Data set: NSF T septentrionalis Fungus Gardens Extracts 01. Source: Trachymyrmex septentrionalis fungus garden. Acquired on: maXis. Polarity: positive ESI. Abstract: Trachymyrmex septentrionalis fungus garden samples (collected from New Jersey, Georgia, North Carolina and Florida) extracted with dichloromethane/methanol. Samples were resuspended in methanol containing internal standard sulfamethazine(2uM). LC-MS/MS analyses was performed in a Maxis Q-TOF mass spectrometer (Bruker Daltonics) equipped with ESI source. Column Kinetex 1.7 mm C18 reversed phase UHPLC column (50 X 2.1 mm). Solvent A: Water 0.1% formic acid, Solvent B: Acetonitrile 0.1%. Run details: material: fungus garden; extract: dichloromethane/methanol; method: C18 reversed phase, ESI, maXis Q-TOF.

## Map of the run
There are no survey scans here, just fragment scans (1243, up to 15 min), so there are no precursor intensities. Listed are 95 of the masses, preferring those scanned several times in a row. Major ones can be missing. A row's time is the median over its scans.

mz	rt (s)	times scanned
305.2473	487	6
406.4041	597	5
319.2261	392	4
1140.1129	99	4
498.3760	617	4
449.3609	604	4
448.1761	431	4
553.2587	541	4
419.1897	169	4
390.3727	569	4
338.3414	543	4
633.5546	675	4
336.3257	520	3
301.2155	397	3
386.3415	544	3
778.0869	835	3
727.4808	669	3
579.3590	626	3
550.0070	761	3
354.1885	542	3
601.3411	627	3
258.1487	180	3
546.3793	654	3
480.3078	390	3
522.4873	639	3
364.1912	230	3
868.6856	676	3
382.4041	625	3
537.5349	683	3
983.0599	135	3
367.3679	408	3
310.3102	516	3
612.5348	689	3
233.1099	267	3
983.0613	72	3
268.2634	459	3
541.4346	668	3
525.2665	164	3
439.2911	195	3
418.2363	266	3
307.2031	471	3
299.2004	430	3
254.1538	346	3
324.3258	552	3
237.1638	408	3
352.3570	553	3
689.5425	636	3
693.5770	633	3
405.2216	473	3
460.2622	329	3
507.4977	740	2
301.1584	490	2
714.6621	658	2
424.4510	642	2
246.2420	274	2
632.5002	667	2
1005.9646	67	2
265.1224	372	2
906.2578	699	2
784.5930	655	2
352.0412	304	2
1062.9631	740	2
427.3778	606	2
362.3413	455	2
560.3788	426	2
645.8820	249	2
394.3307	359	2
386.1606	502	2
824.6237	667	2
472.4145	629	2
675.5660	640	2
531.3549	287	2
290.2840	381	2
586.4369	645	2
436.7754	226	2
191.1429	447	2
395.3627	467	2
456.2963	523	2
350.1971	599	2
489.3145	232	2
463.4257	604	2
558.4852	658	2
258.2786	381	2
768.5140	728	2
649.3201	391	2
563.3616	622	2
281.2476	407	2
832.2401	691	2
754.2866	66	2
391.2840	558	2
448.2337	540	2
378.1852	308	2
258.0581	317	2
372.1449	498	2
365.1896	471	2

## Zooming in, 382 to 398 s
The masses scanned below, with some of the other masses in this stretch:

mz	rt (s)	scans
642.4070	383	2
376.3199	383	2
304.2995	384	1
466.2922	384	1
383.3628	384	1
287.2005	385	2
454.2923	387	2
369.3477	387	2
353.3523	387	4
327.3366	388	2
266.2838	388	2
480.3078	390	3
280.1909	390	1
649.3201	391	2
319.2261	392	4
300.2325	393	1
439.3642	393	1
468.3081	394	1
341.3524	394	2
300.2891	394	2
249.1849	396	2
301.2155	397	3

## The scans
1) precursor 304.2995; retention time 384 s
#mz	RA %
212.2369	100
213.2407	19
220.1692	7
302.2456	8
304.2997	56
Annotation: The ion is C21H38N+. Estimated probability 1.00.
Peak assignments:
- 212.2369 C14H30N+ loss of C7H8
- 304.2997 C21H38N+ (precursor)

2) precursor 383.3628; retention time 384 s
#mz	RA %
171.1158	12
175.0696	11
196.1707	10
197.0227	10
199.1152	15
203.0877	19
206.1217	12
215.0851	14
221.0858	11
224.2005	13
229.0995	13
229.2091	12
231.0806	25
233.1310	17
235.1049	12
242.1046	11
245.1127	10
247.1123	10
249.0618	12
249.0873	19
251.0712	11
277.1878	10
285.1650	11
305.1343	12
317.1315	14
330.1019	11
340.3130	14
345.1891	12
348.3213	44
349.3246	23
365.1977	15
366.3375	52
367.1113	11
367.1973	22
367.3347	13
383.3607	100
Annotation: Ion formula probably C23H47N2O2+. Some main peaks are unassigned, so the spectrum may be mixed.

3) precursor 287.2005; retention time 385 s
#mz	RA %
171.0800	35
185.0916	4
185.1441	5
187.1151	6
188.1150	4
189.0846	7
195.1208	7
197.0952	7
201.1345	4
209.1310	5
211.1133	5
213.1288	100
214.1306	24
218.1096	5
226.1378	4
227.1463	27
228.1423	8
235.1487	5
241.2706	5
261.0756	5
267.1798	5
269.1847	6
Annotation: Ion formula probably C19H27O2+. A better scan would help confirm this.

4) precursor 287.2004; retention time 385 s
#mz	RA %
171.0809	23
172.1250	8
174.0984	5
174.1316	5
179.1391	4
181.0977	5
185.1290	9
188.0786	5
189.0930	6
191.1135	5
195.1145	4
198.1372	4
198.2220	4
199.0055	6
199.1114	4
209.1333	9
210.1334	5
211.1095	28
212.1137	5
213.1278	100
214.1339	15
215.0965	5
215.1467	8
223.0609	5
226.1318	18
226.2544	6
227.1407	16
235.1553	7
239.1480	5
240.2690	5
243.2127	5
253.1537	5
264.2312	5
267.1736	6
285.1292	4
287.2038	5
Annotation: Ion formula probably C19H27O2+. Estimated probability 0.85.
Peak assignments:
- 171.0809 C12H11O+
- 199.1114 C14H15O+ loss of C5H12O
- 213.1278 C15H17O+ loss of C4H10O

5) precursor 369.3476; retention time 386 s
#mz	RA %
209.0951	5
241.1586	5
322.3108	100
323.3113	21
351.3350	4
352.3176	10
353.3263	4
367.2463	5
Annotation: The ion is C22H45N2O2+. Estimated probability 0.97.
Peak assignments:
- 322.3108 C21H40NO+ loss of CH5NO
- 351.3350 C22H43N2O+ loss of H2O

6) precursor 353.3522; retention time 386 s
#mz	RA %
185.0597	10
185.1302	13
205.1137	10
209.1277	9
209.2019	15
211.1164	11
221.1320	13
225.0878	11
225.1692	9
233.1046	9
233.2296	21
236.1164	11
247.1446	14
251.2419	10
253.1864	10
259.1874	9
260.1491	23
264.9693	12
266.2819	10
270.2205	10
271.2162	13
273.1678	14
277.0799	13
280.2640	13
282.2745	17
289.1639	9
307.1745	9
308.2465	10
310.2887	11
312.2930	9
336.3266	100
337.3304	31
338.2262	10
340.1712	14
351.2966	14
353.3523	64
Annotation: Tentatively the lipid FA 18:1 amide of putrescine (C22H44N2O, [M+H]+).

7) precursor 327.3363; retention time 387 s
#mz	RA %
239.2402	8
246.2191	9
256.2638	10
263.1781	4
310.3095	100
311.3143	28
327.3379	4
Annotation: C20H43N2O+; most likely C20H42N2O as [M+H]+. No structure assigned. A better scan would help confirm this. Estimated probability 0.80.
Peak assignments:
- 256.2638 C16H34NO+ loss of C4H9N
- 310.3095 C20H40NO+ loss of NH3
- 327.3379 C20H43N2O+ (precursor)
Structure candidates for C20H42N2O [M+H]+, most likely first:
- N-(2-aminoethyl)octadecanamide, CCCCCCCCCCCCCCCCCC(=O)NCCN: 12%
- palmitoylputrescine, CCCCCCCCCCCCCCCC(=O)NCCCCN: 10%
- something else: 78%

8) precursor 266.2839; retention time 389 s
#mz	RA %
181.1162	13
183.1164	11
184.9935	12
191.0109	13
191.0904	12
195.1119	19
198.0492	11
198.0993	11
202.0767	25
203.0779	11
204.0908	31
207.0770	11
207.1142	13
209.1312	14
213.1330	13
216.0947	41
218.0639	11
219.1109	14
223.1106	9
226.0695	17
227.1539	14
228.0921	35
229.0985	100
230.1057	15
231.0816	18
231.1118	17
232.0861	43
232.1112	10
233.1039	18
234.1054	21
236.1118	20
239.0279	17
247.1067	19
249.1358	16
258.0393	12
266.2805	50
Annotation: Ion formula probably C18H36N+. May be an in-source fragment. Some main peaks are unassigned, so the spectrum may be mixed.

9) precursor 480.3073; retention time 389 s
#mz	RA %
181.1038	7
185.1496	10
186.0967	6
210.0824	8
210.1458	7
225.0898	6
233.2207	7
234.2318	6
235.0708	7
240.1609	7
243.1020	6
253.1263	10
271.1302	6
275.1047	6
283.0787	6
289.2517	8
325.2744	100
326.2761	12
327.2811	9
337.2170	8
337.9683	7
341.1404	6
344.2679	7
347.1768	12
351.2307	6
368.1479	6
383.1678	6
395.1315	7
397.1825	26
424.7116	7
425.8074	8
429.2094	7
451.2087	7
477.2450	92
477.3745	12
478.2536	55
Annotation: Ion formula probably C23H47NO7P+. Some main peaks are unassigned, so the spectrum may be mixed.

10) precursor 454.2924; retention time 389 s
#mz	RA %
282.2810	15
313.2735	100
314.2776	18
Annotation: Lipid: LPE 16:0 (C21H44NO7P, [M+H]+). Branching and the place of the chain on the backbone are not determined.
Peak assignments:
- 313.2735 C19H37O3+

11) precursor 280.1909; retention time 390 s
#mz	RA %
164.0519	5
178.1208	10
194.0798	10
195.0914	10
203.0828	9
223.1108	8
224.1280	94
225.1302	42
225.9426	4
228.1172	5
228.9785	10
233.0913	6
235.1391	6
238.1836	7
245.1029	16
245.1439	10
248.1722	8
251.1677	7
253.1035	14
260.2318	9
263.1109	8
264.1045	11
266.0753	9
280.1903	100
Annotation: Ion formula probably C16H26NO3+.

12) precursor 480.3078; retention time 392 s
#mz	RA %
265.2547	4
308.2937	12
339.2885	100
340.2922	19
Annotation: [M+H]+ of LPE 18:1, C23H46NO7P (rule-based lipid annotation). Double-bond position and branching are not determined.
Peak assignments:
- 308.2937 C20H38NO+
- 339.2885 C21H39O3+

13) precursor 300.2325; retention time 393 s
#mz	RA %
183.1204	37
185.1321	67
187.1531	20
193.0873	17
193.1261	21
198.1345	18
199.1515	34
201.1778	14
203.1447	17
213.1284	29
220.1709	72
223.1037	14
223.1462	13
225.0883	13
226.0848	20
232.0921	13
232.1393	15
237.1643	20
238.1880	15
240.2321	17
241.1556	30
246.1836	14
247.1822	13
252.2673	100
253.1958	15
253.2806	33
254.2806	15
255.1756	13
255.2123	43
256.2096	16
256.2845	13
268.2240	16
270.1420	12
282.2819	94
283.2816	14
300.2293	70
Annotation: Neutral losses: CH3NO to 255.2123, C2H7N to 255.1756.

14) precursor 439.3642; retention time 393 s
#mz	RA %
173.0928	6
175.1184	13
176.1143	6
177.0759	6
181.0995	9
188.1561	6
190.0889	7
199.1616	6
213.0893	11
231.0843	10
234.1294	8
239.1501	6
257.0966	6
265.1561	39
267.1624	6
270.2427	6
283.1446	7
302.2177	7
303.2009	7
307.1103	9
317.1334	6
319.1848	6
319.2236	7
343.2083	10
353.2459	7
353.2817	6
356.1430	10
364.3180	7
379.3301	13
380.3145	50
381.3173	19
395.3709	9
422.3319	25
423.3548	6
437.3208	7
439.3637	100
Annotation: Tentatively the lipid FA 18:1 amide of arginine (C24H46N4O3, [M+H]+).

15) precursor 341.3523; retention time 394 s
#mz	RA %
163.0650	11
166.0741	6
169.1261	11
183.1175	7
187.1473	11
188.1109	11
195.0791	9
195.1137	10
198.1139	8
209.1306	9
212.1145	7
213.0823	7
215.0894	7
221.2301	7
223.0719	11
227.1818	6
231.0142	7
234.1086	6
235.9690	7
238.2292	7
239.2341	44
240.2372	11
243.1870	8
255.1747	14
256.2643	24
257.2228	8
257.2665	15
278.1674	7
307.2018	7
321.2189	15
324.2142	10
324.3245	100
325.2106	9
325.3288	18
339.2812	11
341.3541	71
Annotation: C21H45N2O+; most likely C21H44N2O as [M+H]+. No structure assigned.

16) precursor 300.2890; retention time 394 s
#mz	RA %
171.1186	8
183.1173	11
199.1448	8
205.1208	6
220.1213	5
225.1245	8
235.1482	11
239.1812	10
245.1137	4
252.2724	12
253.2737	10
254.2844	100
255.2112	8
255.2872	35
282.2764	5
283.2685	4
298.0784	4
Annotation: C18H38NO2+; most likely C18H37NO2 as [M+H]+. No structure assigned. Estimated probability 0.79. Class: Carboxylic acids and derivatives.
Peak assignments:
- 254.2844 C17H36N+ loss of CH2O2

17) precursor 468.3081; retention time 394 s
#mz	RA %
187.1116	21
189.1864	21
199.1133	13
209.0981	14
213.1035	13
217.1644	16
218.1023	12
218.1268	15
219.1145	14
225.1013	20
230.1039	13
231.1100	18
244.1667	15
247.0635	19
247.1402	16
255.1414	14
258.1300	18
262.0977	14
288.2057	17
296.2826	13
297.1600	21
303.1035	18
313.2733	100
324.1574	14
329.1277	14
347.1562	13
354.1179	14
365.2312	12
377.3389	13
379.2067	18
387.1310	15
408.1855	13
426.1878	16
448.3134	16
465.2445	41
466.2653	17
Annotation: Ion formula probably C22H47NO7P+. A better scan would help confirm this.

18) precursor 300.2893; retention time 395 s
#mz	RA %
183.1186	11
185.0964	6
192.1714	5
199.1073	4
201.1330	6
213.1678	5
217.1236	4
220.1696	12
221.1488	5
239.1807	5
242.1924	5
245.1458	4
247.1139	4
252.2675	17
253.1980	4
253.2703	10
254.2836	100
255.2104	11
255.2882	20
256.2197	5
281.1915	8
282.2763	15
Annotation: The ion is C18H38NO2+. Estimated probability 0.99. Class: Carboxylic acids and derivatives.
Peak assignments:
- 252.2675 C17H34N+ loss of CH4O2
- 254.2836 C17H36N+ loss of CH2O2

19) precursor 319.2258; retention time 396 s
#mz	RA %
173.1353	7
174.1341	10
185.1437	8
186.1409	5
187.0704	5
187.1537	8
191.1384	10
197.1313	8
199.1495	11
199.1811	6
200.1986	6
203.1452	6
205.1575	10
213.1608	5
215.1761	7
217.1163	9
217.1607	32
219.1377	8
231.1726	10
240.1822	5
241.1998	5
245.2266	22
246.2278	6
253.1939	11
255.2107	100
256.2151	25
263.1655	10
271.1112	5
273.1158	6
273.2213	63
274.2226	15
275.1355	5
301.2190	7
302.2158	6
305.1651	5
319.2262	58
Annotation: C20H31O3+; most likely C20H30O3 as [M+H]+. No structure assigned. A better scan would help confirm this. Estimated probability 0.72.
Peak assignments:
- 205.1575 C14H21O+
- 219.1377 C14H19O2+
- 245.2266 C18H29+ loss of C2H2O3
- 253.1939 C19H25+
- 255.2107 C19H27+ loss of CH2O2 + H2O
- 273.2213 C19H29O+ loss of CH2O2
- 319.2262 C20H31O3+ (precursor)
Structure candidates for C20H30O3 [M+H]+, most likely first:
- (Ent-7alpha)-7-Hydroxy-8(14),15-pimaradien-19-oic acid, C=CC1(C)C=C2C(O)CC3C(C)(C(=O)O)CCCC3(C)C2CC1: 9%
- 7alpha-Hydroxykaur-16-en-19-oic acid, C=C1CC23CC1CCC2C1(C)CCCC(C)(C(=O)O)C1CC3O: 3%
- something else: 88%

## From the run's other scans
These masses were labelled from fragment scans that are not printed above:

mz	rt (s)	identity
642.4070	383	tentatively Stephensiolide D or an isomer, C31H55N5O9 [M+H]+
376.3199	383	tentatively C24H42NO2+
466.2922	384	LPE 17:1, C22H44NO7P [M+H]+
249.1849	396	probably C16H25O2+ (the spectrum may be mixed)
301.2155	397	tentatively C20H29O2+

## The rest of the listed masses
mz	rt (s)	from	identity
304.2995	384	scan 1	C21H38N+
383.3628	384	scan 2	tentatively C23H47N2O2+ (the spectrum may be mixed)
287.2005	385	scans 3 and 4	tentatively C19H27O2+
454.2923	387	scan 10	LPE 16:0, C21H44NO7P [M+H]+
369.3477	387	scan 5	C22H45N2O2+
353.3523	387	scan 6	tentatively FA 18:1 amide of putrescine, C22H44N2O [M+H]+
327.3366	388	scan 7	probably C20H42N2O [M+H]+
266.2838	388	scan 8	tentatively C18H36N+ (the spectrum may be mixed)
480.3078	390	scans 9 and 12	LPE 18:1, C23H46NO7P [M+H]+
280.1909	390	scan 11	tentatively C16H26NO3+
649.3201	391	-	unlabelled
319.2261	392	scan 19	probably C20H30O3 [M+H]+
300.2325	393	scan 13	unlabelled
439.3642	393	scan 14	tentatively FA 18:1 amide of arginine, C24H46N4O3 [M+H]+
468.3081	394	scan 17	tentatively C22H47NO7P+
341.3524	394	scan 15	probably C21H44N2O [M+H]+
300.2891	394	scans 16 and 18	probably C18H37NO2 [M+H]+